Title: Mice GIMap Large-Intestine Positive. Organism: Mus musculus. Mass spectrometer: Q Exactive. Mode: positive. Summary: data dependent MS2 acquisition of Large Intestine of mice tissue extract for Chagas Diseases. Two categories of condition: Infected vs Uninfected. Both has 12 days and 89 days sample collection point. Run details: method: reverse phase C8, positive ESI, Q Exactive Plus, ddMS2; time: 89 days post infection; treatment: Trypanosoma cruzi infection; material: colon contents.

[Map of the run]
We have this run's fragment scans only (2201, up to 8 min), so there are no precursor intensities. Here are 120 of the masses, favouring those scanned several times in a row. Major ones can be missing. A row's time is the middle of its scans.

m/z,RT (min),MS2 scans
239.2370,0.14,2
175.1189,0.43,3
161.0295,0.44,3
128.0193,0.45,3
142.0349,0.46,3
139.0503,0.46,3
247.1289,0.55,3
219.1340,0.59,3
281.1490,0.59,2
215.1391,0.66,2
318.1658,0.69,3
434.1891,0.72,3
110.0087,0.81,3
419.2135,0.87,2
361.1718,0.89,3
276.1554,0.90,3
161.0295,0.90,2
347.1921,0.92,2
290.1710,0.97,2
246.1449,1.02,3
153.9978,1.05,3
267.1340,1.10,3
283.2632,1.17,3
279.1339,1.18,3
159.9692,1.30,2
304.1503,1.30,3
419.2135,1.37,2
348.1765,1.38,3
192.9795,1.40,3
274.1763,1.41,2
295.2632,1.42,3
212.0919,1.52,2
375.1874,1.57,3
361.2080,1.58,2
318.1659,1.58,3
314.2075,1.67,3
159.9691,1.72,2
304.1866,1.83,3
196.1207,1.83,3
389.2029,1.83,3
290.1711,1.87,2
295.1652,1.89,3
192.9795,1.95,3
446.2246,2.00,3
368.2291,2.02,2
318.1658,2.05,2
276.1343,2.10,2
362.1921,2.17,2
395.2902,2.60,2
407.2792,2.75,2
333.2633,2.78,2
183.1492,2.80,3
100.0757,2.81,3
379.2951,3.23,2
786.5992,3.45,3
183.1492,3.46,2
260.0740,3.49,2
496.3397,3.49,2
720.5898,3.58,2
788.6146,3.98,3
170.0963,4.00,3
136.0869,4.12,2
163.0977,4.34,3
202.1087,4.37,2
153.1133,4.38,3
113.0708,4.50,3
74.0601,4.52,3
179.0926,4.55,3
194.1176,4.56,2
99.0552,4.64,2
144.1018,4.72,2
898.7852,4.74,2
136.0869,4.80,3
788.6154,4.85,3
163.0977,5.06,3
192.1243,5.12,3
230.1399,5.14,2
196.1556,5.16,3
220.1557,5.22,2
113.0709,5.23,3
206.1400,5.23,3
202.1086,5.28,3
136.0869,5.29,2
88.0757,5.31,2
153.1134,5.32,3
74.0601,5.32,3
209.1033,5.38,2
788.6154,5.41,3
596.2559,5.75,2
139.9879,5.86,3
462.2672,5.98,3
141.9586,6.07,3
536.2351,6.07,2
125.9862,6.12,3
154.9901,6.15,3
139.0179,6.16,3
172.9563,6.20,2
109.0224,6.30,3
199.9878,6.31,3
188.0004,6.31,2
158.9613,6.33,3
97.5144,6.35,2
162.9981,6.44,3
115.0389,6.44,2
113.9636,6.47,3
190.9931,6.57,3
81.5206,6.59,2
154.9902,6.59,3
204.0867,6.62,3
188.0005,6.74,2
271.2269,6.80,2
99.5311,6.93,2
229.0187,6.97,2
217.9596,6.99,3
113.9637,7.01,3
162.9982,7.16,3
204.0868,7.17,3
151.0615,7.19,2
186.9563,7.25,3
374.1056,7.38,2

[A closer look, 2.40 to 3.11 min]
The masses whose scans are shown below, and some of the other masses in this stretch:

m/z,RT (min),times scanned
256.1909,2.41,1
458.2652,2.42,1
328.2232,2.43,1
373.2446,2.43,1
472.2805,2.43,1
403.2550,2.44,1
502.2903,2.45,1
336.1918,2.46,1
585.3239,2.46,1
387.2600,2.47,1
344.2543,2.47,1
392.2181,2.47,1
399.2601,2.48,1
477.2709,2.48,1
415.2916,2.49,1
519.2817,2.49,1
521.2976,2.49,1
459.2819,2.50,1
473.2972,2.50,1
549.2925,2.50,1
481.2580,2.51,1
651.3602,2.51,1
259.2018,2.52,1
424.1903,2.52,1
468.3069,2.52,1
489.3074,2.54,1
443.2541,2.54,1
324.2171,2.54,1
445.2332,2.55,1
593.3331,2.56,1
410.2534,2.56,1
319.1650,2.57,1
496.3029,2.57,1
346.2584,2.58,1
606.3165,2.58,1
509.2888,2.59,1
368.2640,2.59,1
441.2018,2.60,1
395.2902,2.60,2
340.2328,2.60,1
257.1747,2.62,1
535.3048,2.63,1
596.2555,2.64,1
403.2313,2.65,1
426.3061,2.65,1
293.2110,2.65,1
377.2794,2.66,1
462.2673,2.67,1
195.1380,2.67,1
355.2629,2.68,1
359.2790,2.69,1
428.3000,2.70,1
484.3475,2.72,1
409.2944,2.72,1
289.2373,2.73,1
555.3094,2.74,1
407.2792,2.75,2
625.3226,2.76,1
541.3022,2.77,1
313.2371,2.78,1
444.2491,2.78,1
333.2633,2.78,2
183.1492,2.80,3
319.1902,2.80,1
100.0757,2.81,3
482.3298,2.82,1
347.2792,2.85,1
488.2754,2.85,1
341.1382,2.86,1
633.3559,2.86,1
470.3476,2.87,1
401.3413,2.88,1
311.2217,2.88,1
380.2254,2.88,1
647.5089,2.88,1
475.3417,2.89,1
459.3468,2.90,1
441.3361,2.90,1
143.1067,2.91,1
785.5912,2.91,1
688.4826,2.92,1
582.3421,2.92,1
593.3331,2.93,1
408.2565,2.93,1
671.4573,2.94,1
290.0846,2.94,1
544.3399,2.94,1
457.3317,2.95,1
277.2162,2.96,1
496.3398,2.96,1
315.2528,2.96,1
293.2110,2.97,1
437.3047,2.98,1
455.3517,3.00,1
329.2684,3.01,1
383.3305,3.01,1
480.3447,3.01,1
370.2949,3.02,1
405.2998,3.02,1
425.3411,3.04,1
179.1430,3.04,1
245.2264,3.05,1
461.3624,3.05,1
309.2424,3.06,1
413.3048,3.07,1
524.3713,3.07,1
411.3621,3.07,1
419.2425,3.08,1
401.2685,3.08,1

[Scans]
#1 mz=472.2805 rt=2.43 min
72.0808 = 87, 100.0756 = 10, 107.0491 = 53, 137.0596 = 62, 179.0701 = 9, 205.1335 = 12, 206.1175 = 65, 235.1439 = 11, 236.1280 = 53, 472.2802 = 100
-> Ion C26H38N3O5+, likely [M+H]+ of C26H37N3O5; structure open. Estimated probability 0.94. Likely class: Phenols.
Possible structures for C26H37N3O5 [M+H]+ (probability):
COc1cc(CCC(=O)NCCCN(CCCCN)C(=O)CCc2ccc(O)cc2)ccc1O (in silico) (0.12)
COc1cc(CCC(=O)N(CCCCN)CCCNC(=O)CCc2ccc(O)cc2)ccc1O (in silico) (0.05)
something else (0.83)
Peak formulas, by exact mass:
72.0808: C4H10N+
100.0756: C5H10NO+
107.0491: C7H7O+
137.0596: C8H9O2+
179.0701: C10H11O3+
205.1335: C12H17N2O+
206.1175: C12H16NO2+
235.1439: C13H19N2O2+
236.1280: C13H18NO3+
472.2802: C26H38N3O5+ (precursor)

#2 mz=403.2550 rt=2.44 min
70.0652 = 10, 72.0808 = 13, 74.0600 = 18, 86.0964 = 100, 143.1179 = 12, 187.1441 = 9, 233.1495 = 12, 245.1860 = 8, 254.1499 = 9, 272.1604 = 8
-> Ion C18H35N4O6+, likely [M+H]+ of C18H34N4O6; structure open. Estimated probability 0.91.
Peak formulas, by exact mass:
70.0652: C4H8N+
72.0808: C4H10N+
74.0600: C3H8NO+
86.0964: C5H12N+
143.1179: C7H15N2O+
187.1441: C9H19N2O2+
233.1495: C10H21N2O4+
245.1860: C12H25N2O3+
254.1499: C12H20N3O3+
272.1604: C12H22N3O4+

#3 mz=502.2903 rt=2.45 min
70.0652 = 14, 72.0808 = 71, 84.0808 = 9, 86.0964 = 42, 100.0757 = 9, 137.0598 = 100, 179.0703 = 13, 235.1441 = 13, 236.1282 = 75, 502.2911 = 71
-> Ion C27H40N3O6+, likely [M+H]+ of C27H39N3O6; structure open. Estimated probability 0.96. Likely class: Phenols.
Possible structures for C27H39N3O6 [M+H]+ (probability):
COc1cc(CCC(=O)NCCCCNCCCNC(=O)CCc2ccc(O)c(OC)c2)ccc1O (in silico) (0.07)
COc1cc(CCC(=O)NCCCN(CCCCN)C(=O)CCc2ccc(O)c(OC)c2)ccc1O (in silico) (0.03)
something else (0.90)
Peak formulas, by exact mass:
70.0652: C4H8N+
72.0808: C4H10N+
84.0808: C5H10N+
86.0964: C5H12N+
100.0757: C5H10NO+
137.0598: C8H9O2+
179.0703: C10H11O3+
235.1441: C13H19N2O2+
236.1282: C13H18NO3+
502.2911: C27H40N3O6+ (precursor)

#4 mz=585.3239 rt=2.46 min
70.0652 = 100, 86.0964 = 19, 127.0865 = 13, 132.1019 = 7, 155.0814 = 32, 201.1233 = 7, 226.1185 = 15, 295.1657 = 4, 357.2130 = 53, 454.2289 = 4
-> Ion C26H45N6O9+, likely [M+H]+ of C26H44N6O9; structure open. Estimated probability 0.90.
Peak formulas, by exact mass:
70.0652: C4H8N+
86.0964: C5H12N+
127.0865: C6H11N2O+
132.1019: C6H14NO2+
155.0814: C7H11N2O2+
201.1233: C9H17N2O3+
226.1185: C10H16N3O3+

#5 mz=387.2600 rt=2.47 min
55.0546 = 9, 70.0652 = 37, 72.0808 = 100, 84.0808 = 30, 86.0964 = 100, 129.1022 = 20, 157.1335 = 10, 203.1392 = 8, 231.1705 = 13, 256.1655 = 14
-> Ion C18H35N4O5+, likely [M+H]+ of C18H34N4O5; structure open. Estimated probability 0.97. Likely class: Polypeptides.
Possible structures for C18H34N4O5 [M+H]+ (probability):
CCC(C)C(NC(=O)C(NC(=O)C(NC(=O)CN)C(C)C)C(C)C)C(=O)O (in silico) (0.08)
CC(C)CC(NC(=O)C(NC(=O)C(NC(=O)CN)C(C)C)C(C)C)C(=O)O (in silico) (0.03)
something else (0.89)
Peak formulas, by exact mass:
55.0546: C4H7+
70.0652: C4H8N+
72.0808: C4H10N+
84.0808: C5H10N+
86.0964: C5H12N+
129.1022: C6H13N2O+
157.1335: C8H17N2O+
203.1392: C9H19N2O3+
231.1705: C11H23N2O3+
256.1655: C12H22N3O3+

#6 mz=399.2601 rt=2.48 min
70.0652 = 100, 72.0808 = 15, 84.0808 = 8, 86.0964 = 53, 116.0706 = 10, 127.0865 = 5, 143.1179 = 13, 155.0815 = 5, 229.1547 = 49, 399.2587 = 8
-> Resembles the [M+H]+ spectrum of diprotin A (CCC(C)C(N)C(=O)N1CCCC1C(=O)NC(C(=O)O)C(C)CC, m/z 342.2387); the precursor differs by +C2H3NO. Ion C19H35N4O5+, neutral C19H34N4O5. The formula is firmer than the structure.
Peak formulas, by exact mass:
70.0652: C4H8N+
86.0964: C5H12N+
116.0706: C5H10NO2+
127.0865: C6H11N2O+
143.1179: C7H15N2O+
155.0815: C7H11N2O2+
229.1547: C11H21N2O3+
399.2587: C19H35N4O5+ (precursor)

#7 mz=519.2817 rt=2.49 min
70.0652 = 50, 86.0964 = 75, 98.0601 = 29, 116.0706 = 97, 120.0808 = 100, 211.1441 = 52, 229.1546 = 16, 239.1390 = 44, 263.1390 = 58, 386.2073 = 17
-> Ion C26H39N4O7+, likely [M+H]+ of C26H38N4O7; structure open. Estimated probability 0.97.
Peak formulas, by exact mass:
70.0652: C4H8N+
86.0964: C5H12N+
98.0601: C5H8NO+
116.0706: C5H10NO2+
120.0808: C8H10N+
211.1441: C11H19N2O2+
229.1546: C11H21N2O3+
239.1390: C12H19N2O3+
263.1390: C14H19N2O3+
386.2073: C21H28N3O4+

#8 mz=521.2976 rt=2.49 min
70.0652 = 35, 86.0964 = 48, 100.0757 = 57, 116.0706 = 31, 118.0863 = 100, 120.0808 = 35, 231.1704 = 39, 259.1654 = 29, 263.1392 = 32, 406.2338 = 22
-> Ion C26H41N4O7+, likely [M+H]+ of C26H40N4O7; structure open. Estimated probability 0.97. Likely class: Carboxylic acids and derivatives.
Peak formulas, by exact mass:
70.0652: C4H8N+
86.0964: C5H12N+
100.0757: C5H10NO+
116.0706: C5H10NO2+
118.0863: C5H12NO2+
120.0808: C8H10N+
231.1704: C11H23N2O3+
259.1654: C12H23N2O4+
263.1392: C14H19N2O3+
406.2338: C21H32N3O5+

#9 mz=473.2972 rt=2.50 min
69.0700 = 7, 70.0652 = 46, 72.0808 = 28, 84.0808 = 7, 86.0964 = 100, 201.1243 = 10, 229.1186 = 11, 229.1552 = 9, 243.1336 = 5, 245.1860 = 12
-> Ion C22H41N4O7+, likely [M+H]+ of C22H40N4O7; structure open. Estimated probability 0.78.
Peak formulas, by exact mass:
69.0700: C5H9+
70.0652: C4H8N+
72.0808: C4H10N+
84.0808: C5H10N+
86.0964: C5H12N+
201.1243: C9H17N2O3+
229.1186: C10H17N2O4+
229.1552: C11H21N2O3+
243.1336: C11H19N2O4+
245.1860: C12H25N2O3+

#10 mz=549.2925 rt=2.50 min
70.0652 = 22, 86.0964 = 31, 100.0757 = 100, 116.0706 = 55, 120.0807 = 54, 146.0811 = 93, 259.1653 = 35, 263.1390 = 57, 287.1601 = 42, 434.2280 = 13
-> Ion C27H41N4O8+, likely [M+H]+ of C27H40N4O8; structure open. Estimated probability 0.98.
Peak formulas, by exact mass:
70.0652: C4H8N+
86.0964: C5H12N+
100.0757: C5H10NO+
116.0706: C5H10NO2+
120.0807: C8H10N+
146.0811: C6H12NO3+
259.1653: C12H23N2O4+
263.1390: C14H19N2O3+
287.1601: C13H23N2O5+
434.2280: C22H32N3O6+

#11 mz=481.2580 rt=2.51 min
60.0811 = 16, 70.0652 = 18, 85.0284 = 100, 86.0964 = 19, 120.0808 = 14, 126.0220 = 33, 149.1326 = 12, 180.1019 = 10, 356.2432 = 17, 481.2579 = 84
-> Ion C21H41N2O8S+, likely [M+H]+ of C21H40N2O8S; structure open. Estimated probability 0.95. Likely class: Fatty Acyls.
Possible structures for C21H40N2O8S [M+H]+ (probability):
C[N+](C)(C)CC(CC(=O)[O-])OC(=O)CCCCCCCCCCC(=O)NCCS(=O)(=O)O (in silico) (0.22)
something else (0.78)
Peak formulas, by exact mass:
60.0811: C3H10N+
70.0652: C4H8N+
85.0284: C4H5O2+
86.0964: C5H12N+
120.0808: C8H10N+
126.0220: C2H8NO3S+
149.1326: C11H17+
180.1019: C10H14NO2+
356.2432: C19H34NO5+
481.2579: C21H41N2O8S+ (precursor)

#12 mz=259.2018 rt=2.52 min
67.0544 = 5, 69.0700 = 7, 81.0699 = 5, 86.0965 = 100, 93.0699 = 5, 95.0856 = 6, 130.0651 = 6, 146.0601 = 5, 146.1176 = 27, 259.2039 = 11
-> Ion C13H27N2O3+, likely [M+H]+ of C13H26N2O3; structure open. Estimated probability 0.94. Likely class: Carboxylic acids and derivatives.
Peak formulas, by exact mass:
67.0544: C5H7+
69.0700: C5H9+
81.0699: C6H9+
86.0965: C5H12N+
93.0699: C7H9+
95.0856: C7H11+
130.0651: C9H8N+
146.1176: C7H16NO2+
259.2039: C13H27N2O3+ (precursor)

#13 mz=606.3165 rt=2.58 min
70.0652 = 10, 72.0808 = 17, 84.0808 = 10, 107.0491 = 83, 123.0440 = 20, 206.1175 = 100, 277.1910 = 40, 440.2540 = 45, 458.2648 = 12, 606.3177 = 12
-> Ion formula probably C34H44N3O7+. Estimated probability 0.62.
Possible structures for C34H43N3O7 [M+H]+ (probability):
O=C(CCc1ccc(O)cc1)NCCCCN(CCCNC(=O)CCc1ccc(O)cc1)C(=O)CCc1ccc(O)c(O)c1 (in silico) (0.06)
O=C(CCc1ccc(O)c(O)c1)NCCCCN(CCCNC(=O)CCc1ccc(O)cc1)C(=O)CCc1ccc(O)cc1 (in silico) (0.04)
something else (0.90)
Peak formulas, by exact mass:
70.0652: C4H8N+
72.0808: C4H10N+
84.0808: C5H10N+
107.0491: C7H7O+
123.0440: C7H7O2+
206.1175: C12H16NO2+
277.1910: C16H25N2O2+
440.2540: C25H34N3O4+
458.2648: C25H36N3O5+
606.3177: C34H44N3O7+ (precursor)

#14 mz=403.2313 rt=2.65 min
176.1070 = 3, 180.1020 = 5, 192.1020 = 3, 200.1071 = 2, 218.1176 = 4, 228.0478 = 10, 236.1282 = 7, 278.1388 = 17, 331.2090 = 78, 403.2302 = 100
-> Ion C18H36NaO8+, likely [M+Na]+ of C18H36O8; structure open. A better scan would help confirm this. Estimated probability 0.76.
Possible structures for C18H36O8 [M+Na]+ (probability):
CCC(C)COCCOCCOCCOCCOCCOCCC(=O)O (0.20)
CCCCCOCCOCCOCCOCCOCCOCCC(=O)O (0.16)
CC(O)COC(C)COC(C)COC(C)COC(C)COCCC(=O)O (0.04)
something else (0.60)
Peak formulas, by exact mass:
331.2090: C15H32NaO6+ (loss of C3H4O2)
403.2302: C18H36NaO8+ (precursor)

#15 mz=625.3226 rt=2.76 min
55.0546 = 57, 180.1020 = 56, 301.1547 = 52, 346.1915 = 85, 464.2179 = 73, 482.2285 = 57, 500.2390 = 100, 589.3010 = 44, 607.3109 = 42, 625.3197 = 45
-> Ion formula probably C33H45N4O8+. Estimated probability 0.69.
Peak formulas, by exact mass:
55.0546: C4H7+
180.1020: C10H14NO2+
301.1547: C17H21N2O3+
346.1915: C22H24N3O+
464.2179: C26H30N3O5+
482.2285: C26H32N3O6+
500.2390: C26H34N3O7+
589.3010: C33H41N4O6+ (loss of 2 H2O)
607.3109: C33H43N4O7+ (loss of H2O)
625.3197: C33H45N4O8+ (precursor)

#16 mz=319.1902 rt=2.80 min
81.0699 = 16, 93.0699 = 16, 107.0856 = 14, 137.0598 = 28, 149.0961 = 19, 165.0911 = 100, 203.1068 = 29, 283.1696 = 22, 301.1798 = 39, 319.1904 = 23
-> Ion C19H27O4+, likely [M+H]+ of C19H26O4; structure open. Estimated probability 0.84.
Possible structures for C19H26O4 [M+H]+ (probability):
Cc1c(C)c2c(c(C)c1O)C=CC(C)(CCCC(C)C(=O)O)O2 (in silico) (0.12)
something else (0.88)
Peak formulas, by exact mass:
81.0699: C6H9+
93.0699: C7H9+
107.0856: C8H11+
137.0598: C8H9O2+
149.0961: C10H13O+
165.0911: C10H13O2+
203.1068: C13H15O2+
283.1696: C19H23O2+ (loss of 2 H2O)
301.1798: C19H25O3+ (loss of H2O)
319.1904: C19H27O4+ (precursor)

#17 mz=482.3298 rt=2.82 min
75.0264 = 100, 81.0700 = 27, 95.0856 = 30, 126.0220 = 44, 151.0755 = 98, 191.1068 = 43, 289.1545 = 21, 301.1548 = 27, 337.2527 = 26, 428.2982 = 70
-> Tentatively CSCCNC(=O)CCC(C)C1CCC2C3C(O)CC4CC(O)CCC4(C)C3CC(O)C12C or a related isomer (C27H47NO4S, [M+H]+). Estimated probability 0.52.
Possible structures for C27H47NO4S [M+H]+ (probability):
CSCCNC(=O)CCC(C)C1CCC2C3C(O)CC4CC(O)CCC4(C)C3CC(O)C12C (0.40)
CSCCNC(=O)CCC(C)C1CCC2C3C(O)C(O)C4CC(O)CCC4(C)C3CCC12C (0.13)
something else (0.47)
Peak formulas, by exact mass:
75.0264: C3H7S+
81.0700: C6H9+
95.0856: C7H11+
126.0220: C2H8NO3S+
151.0755: C9H11O2+
191.1068: C12H15O2+
337.2527: C24H33O+
428.2982: C27H42NOS+ (loss of 3 H2O)

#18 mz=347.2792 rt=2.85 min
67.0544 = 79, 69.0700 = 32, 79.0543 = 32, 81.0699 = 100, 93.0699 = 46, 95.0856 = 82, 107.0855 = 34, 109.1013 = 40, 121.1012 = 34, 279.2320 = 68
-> Ion C19H39O5+, likely [M+H]+ of C19H38O5; structure open. Estimated probability 0.97. Likely class: Fatty Acyls.
Peak formulas, by exact mass:
67.0544: C5H7+
69.0700: C5H9+
79.0543: C6H7+
81.0699: C6H9+
93.0699: C7H9+
95.0856: C7H11+
107.0855: C8H11+
109.1013: C8H13+
121.1012: C9H13+
279.2320: C18H31O2+

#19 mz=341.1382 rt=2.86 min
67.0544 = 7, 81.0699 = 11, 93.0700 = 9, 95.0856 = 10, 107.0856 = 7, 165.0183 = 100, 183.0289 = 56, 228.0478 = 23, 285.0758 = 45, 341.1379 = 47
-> Likely 6-Prenylnaringenin, CC(C)=CCc1c(O)cc2c(c1O)C(=O)CC(c1ccc(O)cc1)O2 or a close isomer (C20H20O5, [M+H]+). Estimated probability 0.82. Likely class: Flavonoids.
Peak formulas, by exact mass:
67.0544: C5H7+
81.0699: C6H9+
93.0700: C7H9+
95.0856: C7H11+
107.0856: C8H11+
165.0183: C8H5O4+
183.0289: C8H7O5+
285.0758: C16H13O5+ (loss of C4H8)
341.1379: C20H21O5+ (precursor)

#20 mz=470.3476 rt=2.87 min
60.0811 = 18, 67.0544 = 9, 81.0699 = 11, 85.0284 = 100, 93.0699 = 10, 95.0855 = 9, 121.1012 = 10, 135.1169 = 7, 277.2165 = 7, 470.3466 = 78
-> acylcarnitine; CAR 19:2;O2; C26H47NO6; [M+H]+.
Peak formulas, by exact mass:
60.0811: C3H10N+
67.0544: C5H7+
81.0699: C6H9+
85.0284: C4H5O2+
93.0699: C7H9+
95.0855: C7H11+
121.1012: C9H13+
135.1169: C10H15+
277.2165: C18H29O2+
470.3466: C26H48NO6+ (precursor)

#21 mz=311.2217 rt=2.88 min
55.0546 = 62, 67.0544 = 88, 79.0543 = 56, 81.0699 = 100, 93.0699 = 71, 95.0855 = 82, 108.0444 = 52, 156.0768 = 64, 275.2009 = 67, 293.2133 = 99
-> The ion is C18H31O4+. Estimated probability 1.00.
Peak formulas, by exact mass:
55.0546: C4H7+
67.0544: C5H7+
79.0543: C6H7+
81.0699: C6H9+
93.0699: C7H9+
95.0855: C7H11+
275.2009: C18H27O2+ (loss of 2 H2O)

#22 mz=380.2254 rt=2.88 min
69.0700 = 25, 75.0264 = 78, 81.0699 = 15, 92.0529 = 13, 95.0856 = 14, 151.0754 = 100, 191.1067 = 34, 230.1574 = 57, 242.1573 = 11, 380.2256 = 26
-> Ion C21H34NO3S+, likely [M+H]+ of C21H33NO3S; structure open. Estimated probability 0.97. Likely class: Benzopyrans.
Possible structures for C21H33NO3S [M+H]+ (probability):
CSCCNC(=O)C(C)CCCC1(C)CCc2cc(O)c(C)c(C)c2O1 (in silico) (0.21)
something else (0.79)
Peak formulas, by exact mass:
69.0700: C5H9+
75.0264: C3H7S+
81.0699: C6H9+
92.0529: C3H10NS+
95.0856: C7H11+
151.0754: C9H11O2+
191.1067: C12H15O2+
230.1574: C12H24NOS+
242.1573: C13H24NOS+
380.2256: C21H34NO3S+ (precursor)

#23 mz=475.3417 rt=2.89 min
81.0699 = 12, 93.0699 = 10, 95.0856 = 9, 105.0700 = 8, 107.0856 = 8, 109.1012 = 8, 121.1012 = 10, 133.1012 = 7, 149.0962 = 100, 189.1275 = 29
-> Ion formula probably C29H47O5+. Estimated probability 0.78.
Peak formulas, by exact mass:
81.0699: C6H9+
93.0699: C7H9+
95.0856: C7H11+
105.0700: C8H9+
107.0856: C8H11+
109.1012: C8H13+
121.1012: C9H13+
133.1012: C10H13+
149.0962: C10H13O+
189.1275: C13H17O+

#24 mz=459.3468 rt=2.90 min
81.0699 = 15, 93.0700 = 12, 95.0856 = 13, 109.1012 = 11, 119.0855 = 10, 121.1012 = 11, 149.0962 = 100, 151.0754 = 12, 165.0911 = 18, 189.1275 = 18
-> The ion is C29H47O4+. Another ion of the same compound would help confirm this. Estimated probability 0.97.
Peak formulas, by exact mass:
81.0699: C6H9+
93.0700: C7H9+
95.0856: C7H11+
109.1012: C8H13+
119.0855: C9H11+
121.1012: C9H13+
149.0962: C10H13O+
151.0754: C9H11O2+
165.0911: C10H13O2+
189.1275: C13H17O+

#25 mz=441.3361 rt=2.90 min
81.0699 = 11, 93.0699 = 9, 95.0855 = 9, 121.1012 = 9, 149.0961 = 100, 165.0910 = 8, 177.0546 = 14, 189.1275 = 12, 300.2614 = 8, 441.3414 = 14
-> The ion is C29H45O3+. Estimated probability 1.00.
Possible structures (probability):
13'-hydroxy-alpha-tocotrienol, CC(=CCCC(C)=CCCC(C)=CCCC1(C)CCc2c(C)c(O)c(C)c(C)c2O1)CO as [M+H]+ (0.10)
CC(C)C1=C2C3CCC4C(C)(CCC5C(C)(C)C(O)CCC54C)C3CCC2(C=O)CC1=O as [M+H]+ (0.06)
CC(=CCCC(C)=CCCC(C)=CCCC(C)(O)CCc1c(C)c(O)c(C)c(C)c1O)CO as [M+H-H2O]+ (0.04)
CC1C(=O)CCC2C3(C)CCC4CC5CC(C)(C)CCC5(C)CC4(C)C3C(=O)CC12C=O as [M+H]+ (0.03)
something else (0.77)
Peak formulas, by exact mass:
81.0699: C6H9+
93.0699: C7H9+
95.0855: C7H11+
121.1012: C9H13+
149.0961: C10H13O+
165.0910: C10H13O2+
177.0546: C10H9O3+
189.1275: C13H17O+
441.3414: C29H45O3+ (precursor)

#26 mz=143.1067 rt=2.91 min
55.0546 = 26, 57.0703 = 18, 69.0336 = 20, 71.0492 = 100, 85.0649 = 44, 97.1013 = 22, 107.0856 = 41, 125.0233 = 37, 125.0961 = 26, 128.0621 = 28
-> C8H15O2+ fits the precursor's mass; [M+H]+ of C8H14O2. Structure not assigned.
Peak formulas, by exact mass:
55.0546: C4H7+ (loss of C4H8O2)
57.0703: C4H9+ (loss of C4H6O2)
69.0336: C4H5O+ (loss of C4H10O)
71.0492: C4H7O+ (loss of C4H8O)
85.0649: C5H9O+ (loss of C3H6O)
97.1013: C7H13+ (loss of CH2O2)
107.0856: C8H11+ (loss of 2 H2O)
125.0961: C8H13O+ (loss of H2O)

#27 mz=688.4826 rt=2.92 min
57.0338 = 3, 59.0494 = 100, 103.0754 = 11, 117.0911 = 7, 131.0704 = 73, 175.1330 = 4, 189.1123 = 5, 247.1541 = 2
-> Ion C33H70NO13+, likely [M+NH4]+ of C33H66O13; structure open. Estimated probability 0.96.
Possible structures for C33H66O13 [M+NH4]+ (probability):
CC(O)COC(C)COC(C)COC(C)COC(C)COC(C)COC(C)COC(C)COC(C)COC(C)COC(C)C(=O)O (in silico) (0.10)
CC(O)COC(C)COC(C)COC(C)COC(C)COC(C)COC(C)COC(C)COC(C)COC(C)COCCC(=O)O (0.08)
something else (0.82)
Peak formulas, by exact mass:
59.0494: C3H7O+
103.0754: C5H11O2+
117.0911: C6H13O2+
131.0704: C6H11O3+
189.1123: C9H17O4+

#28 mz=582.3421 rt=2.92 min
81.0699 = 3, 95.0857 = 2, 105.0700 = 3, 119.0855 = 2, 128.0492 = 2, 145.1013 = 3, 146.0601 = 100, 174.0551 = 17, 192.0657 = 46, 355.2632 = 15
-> Ion C34H48NO7+, likely [M+H]+ of C34H47NO7; structure open. Estimated probability 0.98. Likely class: Steroids and steroid derivatives.
Possible structures for C34H47NO7 [M+H]+ (probability):
CC(CCC(=O)O)C1CCC2C3C(O)CC4CC(OC(=O)CC5C(=O)Nc6ccccc65)CCC4(C)C3CC(O)C12C (in silico) (0.17)
something else (0.83)
Peak formulas, by exact mass:
146.0601: C9H8NO+
174.0551: C10H8NO2+
192.0657: C10H10NO3+
355.2632: C24H35O2+

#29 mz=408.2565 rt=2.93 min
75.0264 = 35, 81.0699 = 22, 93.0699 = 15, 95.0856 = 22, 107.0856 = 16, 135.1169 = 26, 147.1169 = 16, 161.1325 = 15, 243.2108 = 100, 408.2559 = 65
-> Ion formula probably C23H38NO3S+. Estimated probability 0.57.
Peak formulas, by exact mass:
75.0264: C3H7S+
81.0699: C6H9+
93.0699: C7H9+
95.0856: C7H11+
107.0856: C8H11+
135.1169: C10H15+
147.1169: C11H15+
161.1325: C12H17+
243.2108: C18H27+
408.2559: C23H38NO3S+ (precursor)

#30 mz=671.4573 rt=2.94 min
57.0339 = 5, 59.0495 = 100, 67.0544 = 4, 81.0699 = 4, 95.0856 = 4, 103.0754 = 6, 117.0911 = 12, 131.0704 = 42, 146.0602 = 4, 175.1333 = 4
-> Elutes with scan 27, and together they fit one molecule, C33H66O13, as [M+NH4]+ there and [M+H]+ here. The ion is then C33H67O13+.
Peak formulas, by exact mass:
57.0339: C3H5O+
59.0495: C3H7O+
81.0699: C6H9+
103.0754: C5H11O2+
117.0911: C6H13O2+
131.0704: C6H11O3+
175.1333: C9H19O3+

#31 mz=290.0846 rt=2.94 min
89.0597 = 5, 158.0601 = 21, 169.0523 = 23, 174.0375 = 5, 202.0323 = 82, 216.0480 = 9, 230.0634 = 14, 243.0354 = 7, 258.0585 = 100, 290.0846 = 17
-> Ion C15H16NO3S+, likely [M+H]+ of C15H15NO3S; structure open. Estimated probability 0.77.
Peak formulas, by exact mass:
158.0601: C10H8NO+
169.0523: C11H7NO+•
174.0375: C10H8NS+
202.0323: C11H8NOS+ (loss of C4H8O2)
216.0480: C12H10NOS+ (loss of C3H6O2)
230.0634: C13H12NOS+ (loss of C2H4O2)
258.0585: C14H12NO2S+ (loss of CH4O)
290.0846: C15H16NO3S+ (precursor)

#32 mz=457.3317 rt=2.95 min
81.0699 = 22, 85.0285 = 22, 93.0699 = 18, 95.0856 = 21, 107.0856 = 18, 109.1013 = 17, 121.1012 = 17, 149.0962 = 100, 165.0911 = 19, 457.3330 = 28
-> The ion is C29H45O4+. Estimated probability 1.00. Likely class: Prenol lipids.
Peak formulas, by exact mass:
81.0699: C6H9+
85.0285: C4H5O2+
93.0699: C7H9+
95.0856: C7H11+
107.0856: C8H11+
109.1013: C8H13+
121.1012: C9H13+
149.0962: C10H13O+
165.0911: C10H13O2+
457.3330: C29H45O4+ (precursor)

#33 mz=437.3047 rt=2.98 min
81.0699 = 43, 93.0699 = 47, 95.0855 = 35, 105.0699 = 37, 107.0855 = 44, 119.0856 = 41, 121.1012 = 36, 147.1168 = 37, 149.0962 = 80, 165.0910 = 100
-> Level 3: related to the [M+H-H2O]+ ion of enoxolone, CC1(C(=O)O)CCC2(C)CCC3(C)C(=CC(=O)C4C5(C)CCC(O)C(C)(C)C5CCC43C)C2C1, with -CH4 (-16.0313 Da). Ion formula C29H41O3+. The link is tentative.
Peak formulas, by exact mass:
81.0699: C6H9+
93.0699: C7H9+
95.0855: C7H11+
105.0699: C8H9+
107.0855: C8H11+
119.0856: C9H11+
121.1012: C9H13+
147.1168: C11H15+
149.0962: C10H13O+

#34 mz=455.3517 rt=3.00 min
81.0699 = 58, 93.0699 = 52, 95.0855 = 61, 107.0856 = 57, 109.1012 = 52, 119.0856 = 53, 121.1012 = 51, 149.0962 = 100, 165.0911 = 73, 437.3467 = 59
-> C30H47O3+ fits the precursor's mass; [M+H]+ of C30H46O3. Structure not assigned.
Peak formulas, by exact mass:
81.0699: C6H9+
93.0699: C7H9+
95.0855: C7H11+
107.0856: C8H11+
109.1012: C8H13+
119.0856: C9H11+
121.1012: C9H13+
149.0962: C10H13O+
165.0911: C10H13O2+

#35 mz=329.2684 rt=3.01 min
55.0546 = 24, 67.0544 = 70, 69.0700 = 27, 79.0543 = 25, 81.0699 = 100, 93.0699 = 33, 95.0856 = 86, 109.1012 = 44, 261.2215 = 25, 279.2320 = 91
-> Ion C19H37O4+, likely [M+H]+ of C19H36O4; structure open. Estimated probability 0.87.
Peak formulas, by exact mass:
55.0546: C4H7+
67.0544: C5H7+
69.0700: C5H9+
79.0543: C6H7+
81.0699: C6H9+
93.0699: C7H9+
95.0856: C7H11+
109.1012: C8H13+
261.2215: C18H29O+
279.2320: C18H31O2+

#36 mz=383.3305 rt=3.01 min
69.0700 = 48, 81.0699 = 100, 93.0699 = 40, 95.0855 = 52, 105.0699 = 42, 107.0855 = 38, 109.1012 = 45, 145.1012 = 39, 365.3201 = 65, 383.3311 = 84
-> The ion is C27H43O+. Estimated probability 1.00. Likely class: Steroids and steroid derivatives.
Peak formulas, by exact mass:
69.0700: C5H9+
81.0699: C6H9+
93.0699: C7H9+
95.0855: C7H11+
105.0699: C8H9+
107.0855: C8H11+
109.1012: C8H13+
145.1012: C11H13+
365.3201: C27H41+ (loss of H2O)
383.3311: C27H43O+ (precursor)

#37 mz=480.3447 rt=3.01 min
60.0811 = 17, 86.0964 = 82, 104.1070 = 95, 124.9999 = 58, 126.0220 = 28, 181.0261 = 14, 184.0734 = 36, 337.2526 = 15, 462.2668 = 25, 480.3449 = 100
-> Ion C24H51NO6P+, likely [M+H]+ of C24H50NO6P; structure open. Estimated probability 0.90. Likely class: Glycerophospholipids.
Peak formulas, by exact mass:
60.0811: C3H10N+
86.0964: C5H12N+
104.1070: C5H14NO+
124.9999: C2H6O4P+
181.0261: C5H10O5P+
184.0734: C5H15NO4P+
480.3449: C24H51NO6P+ (precursor)

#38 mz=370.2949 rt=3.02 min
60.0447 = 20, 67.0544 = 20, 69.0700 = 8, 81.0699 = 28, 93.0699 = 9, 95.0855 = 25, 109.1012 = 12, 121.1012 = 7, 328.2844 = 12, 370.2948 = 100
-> Ion formula probably C21H40NO4+. Estimated probability 0.57.
Peak formulas, by exact mass:
60.0447: C2H6NO+
67.0544: C5H7+
69.0700: C5H9+
81.0699: C6H9+
93.0699: C7H9+
95.0855: C7H11+
109.1012: C8H13+
121.1012: C9H13+
328.2844: C19H38NO3+ (loss of C2H2O)
370.2948: C21H40NO4+ (precursor)

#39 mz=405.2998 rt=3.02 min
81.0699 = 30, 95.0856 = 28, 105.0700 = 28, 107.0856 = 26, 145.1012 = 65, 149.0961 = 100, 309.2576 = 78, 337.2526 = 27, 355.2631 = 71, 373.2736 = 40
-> methyl (3alpha)-3-hydroxy-12-oxocholan-24-oate, COC(=O)CCC(C)C1CCC2C3CCC4CC(O)CCC4(C)C3CC(=O)C12C or a close isomer (C25H40O4, [M+H]+). Estimated probability 0.91. Likely class: Steroids and steroid derivatives. A better scan would help confirm this.
Possible structures for C25H40O4 [M+H]+ (probability):
methyl (3alpha)-3-hydroxy-12-oxocholan-24-oate, COC(=O)CCC(C)C1CCC2C3CCC4CC(O)CCC4(C)C3CC(=O)C12C (0.48)
COC1CCC2(C)C(CCC3C2CC(=O)C2(C)C(C(C)CCC(=O)O)CCC32)C1 (0.08)
COC(=O)CCC(C)C1CCC2C3CCC4CCCCC4(C)C3C(O)C(=O)C12C (0.07)
COC(=O)CCC(C)C1CCC2C3C(=O)CC4CC(O)CCC4(C)C3CCC12C (0.04)
something else (0.33)
Peak formulas, by exact mass:
81.0699: C6H9+
95.0856: C7H11+
105.0700: C8H9+
107.0856: C8H11+
145.1012: C11H13+
149.0961: C10H13O+
309.2576: C23H33+
337.2526: C24H33O+
355.2631: C24H35O2+
373.2736: C24H37O3+ (loss of CH4O)

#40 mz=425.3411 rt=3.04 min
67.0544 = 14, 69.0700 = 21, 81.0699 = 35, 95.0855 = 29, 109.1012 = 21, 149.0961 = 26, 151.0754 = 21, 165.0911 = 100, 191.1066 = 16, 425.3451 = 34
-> [M+H]+ of C29H44O2; best candidate, uncertain: alpha-Tocotrienol, CC(C)=CCCC(C)=CCCC(C)=CCCC1(C)CCc2c(C)c(O)c(C)c(C)c2O1. Estimated probability 0.65.
Possible structures for C29H44O2 [M+H]+ (probability):
alpha-Tocotrienol, CC(C)=CCCC(C)=CCCC(C)=CCCC1(C)CCc2c(C)c(O)c(C)c(C)c2O1 (0.65)
C=CC(=C(C)CCC=C(C)CCCC(C)C)C1(C)CCc2c(C)c(O)c(C)c(C)c2O1 (0.03)
something else (0.32)
Peak formulas, by exact mass:
67.0544: C5H7+
69.0700: C5H9+
81.0699: C6H9+
95.0855: C7H11+
109.1012: C8H13+
149.0961: C10H13O+
151.0754: C9H11O2+
165.0911: C10H13O2+
191.1066: C12H15O2+
425.3451: C29H45O2+ (precursor)

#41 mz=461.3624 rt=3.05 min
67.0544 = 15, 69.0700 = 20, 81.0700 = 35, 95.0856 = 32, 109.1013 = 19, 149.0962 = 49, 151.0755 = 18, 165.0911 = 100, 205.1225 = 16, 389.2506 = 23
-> The ion is C29H49O4+. Estimated probability 1.00. Likely class: Prenol lipids.
Peak formulas, by exact mass:
67.0544: C5H7+
69.0700: C5H9+
81.0700: C6H9+
95.0856: C7H11+
109.1013: C8H13+
149.0962: C10H13O+
151.0755: C9H11O2+
165.0911: C10H13O2+
205.1225: C13H17O2+

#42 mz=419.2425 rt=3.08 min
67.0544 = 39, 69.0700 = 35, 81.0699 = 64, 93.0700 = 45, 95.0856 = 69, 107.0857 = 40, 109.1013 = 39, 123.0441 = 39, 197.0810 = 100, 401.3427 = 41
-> Low-mass fragments fit 123.0441 C7H7O2+, 109.1013 C8H13+, 107.0857 C8H11+, 95.0856 C7H11+, 93.0700 C7H9+, 81.0699 C6H9+, 69.0700 C5H9+, 67.0544 C5H7+. No confident formula. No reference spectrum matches.

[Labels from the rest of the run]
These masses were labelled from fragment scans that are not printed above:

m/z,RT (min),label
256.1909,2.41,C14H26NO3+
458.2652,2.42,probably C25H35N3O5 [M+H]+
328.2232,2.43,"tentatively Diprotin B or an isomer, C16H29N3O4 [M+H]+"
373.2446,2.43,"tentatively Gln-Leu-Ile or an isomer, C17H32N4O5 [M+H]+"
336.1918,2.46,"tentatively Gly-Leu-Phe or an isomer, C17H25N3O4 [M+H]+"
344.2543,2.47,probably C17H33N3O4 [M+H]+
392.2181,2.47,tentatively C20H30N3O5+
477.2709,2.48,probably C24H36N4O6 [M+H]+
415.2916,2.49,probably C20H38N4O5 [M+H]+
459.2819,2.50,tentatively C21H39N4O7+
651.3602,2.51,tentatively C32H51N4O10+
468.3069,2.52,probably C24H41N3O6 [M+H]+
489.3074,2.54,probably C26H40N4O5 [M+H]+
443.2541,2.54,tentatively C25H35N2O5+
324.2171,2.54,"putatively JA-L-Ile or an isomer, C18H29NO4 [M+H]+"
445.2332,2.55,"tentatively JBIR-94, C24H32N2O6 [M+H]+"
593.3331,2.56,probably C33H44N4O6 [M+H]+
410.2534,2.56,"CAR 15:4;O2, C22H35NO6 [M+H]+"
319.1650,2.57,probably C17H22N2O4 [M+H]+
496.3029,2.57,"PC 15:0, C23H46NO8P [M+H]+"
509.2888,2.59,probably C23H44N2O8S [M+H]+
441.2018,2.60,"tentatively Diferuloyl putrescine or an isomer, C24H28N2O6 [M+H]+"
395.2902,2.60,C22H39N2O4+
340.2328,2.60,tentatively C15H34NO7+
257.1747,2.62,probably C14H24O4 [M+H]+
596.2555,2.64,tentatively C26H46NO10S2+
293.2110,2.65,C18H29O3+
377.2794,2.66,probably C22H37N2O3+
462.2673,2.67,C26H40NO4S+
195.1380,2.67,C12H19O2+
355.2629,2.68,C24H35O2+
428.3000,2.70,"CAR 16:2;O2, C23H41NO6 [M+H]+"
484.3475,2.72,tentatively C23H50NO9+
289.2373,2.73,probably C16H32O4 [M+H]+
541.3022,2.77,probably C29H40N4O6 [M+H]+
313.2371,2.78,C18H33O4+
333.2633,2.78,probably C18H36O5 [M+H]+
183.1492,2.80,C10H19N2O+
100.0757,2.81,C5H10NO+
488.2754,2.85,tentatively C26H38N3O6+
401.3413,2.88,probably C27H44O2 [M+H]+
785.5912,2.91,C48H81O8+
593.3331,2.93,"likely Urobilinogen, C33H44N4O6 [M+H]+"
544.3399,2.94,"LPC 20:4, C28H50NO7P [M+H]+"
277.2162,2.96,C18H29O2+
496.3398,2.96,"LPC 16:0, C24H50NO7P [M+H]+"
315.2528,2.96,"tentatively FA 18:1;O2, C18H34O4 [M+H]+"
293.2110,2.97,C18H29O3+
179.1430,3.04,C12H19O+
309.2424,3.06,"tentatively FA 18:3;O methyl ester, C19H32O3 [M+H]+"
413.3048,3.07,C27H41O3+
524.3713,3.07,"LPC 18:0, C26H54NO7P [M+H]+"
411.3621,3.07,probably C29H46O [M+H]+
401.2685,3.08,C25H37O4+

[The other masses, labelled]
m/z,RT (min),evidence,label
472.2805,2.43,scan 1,probably C26H37N3O5 [M+H]+
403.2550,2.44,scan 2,probably C18H34N4O6 [M+H]+
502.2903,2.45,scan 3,probably C27H39N3O6 [M+H]+
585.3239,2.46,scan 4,probably C26H44N6O9 [M+H]+
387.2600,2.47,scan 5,probably C18H34N4O5 [M+H]+
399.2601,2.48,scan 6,probably C19H34N4O5 [M+H]+
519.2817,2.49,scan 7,probably C26H38N4O7 [M+H]+
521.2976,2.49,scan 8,probably C26H40N4O7 [M+H]+
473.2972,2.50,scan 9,probably C22H40N4O7 [M+H]+
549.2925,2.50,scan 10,probably C27H40N4O8 [M+H]+
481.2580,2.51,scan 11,probably C21H40N2O8S [M+H]+
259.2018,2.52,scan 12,probably C13H26N2O3 [M+H]+
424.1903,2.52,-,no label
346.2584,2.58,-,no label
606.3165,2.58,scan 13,tentatively C34H44N3O7+
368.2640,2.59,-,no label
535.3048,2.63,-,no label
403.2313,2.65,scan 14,probably C18H36O8 [M+Na]+
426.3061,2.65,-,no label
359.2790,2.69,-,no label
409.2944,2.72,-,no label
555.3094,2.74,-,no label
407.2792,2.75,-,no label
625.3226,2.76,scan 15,tentatively C33H45N4O8+
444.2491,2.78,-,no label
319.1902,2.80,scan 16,probably C19H26O4 [M+H]+
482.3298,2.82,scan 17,"tentatively CSCCNC(=O)CCC(C)C1CCC2C3C(O)CC4CC(O)CCC4(C)C3CC(O)C12C or an isomer, C27H47NO4S [M+H]+"
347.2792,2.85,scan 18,probably C19H38O5 [M+H]+
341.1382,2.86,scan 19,"likely 6-Prenylnaringenin or an isomer, C20H20O5 [M+H]+"
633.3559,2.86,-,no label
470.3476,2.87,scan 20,"CAR 19:2;O2, C26H47NO6 [M+H]+"
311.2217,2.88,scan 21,C18H31O4+
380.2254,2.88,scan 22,probably C21H33NO3S [M+H]+
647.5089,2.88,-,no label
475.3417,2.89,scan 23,tentatively C29H47O5+
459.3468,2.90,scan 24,probably C29H47O4+
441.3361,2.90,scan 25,C29H45O3+
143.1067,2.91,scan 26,probably C8H14O2 [M+H]+
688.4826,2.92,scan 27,probably C33H66O13 [M+NH4]+
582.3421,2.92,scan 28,probably C34H47NO7 [M+H]+
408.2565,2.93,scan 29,tentatively C23H38NO3S+
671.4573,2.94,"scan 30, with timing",probably [M+H]+ of the molecule that gives 688.4826 (C33H66O13)
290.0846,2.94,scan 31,probably C15H15NO3S [M+H]+
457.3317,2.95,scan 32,C29H45O4+
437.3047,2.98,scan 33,C29H41O3+
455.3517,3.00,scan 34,probably C30H46O3 [M+H]+
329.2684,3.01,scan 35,probably C19H36O4 [M+H]+
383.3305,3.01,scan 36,C27H43O+
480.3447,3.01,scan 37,probably C24H50NO6P [M+H]+
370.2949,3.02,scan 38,tentatively C21H40NO4+
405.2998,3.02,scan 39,"likely methyl (3alpha)-3-hydroxy-12-oxocholan-24-oate or an isomer, C25H40O4 [M+H]+"
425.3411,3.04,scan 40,"tentatively alpha-Tocotrienol, C29H44O2 [M+H]+"
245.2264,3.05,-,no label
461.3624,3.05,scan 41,C29H49O4+
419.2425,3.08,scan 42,no label

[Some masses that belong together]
- At 2.92 min, 2 masses probably come from one molecule, C33H66O13: 688.4826 [M+NH4]+ and 671.4573 [M+H]+.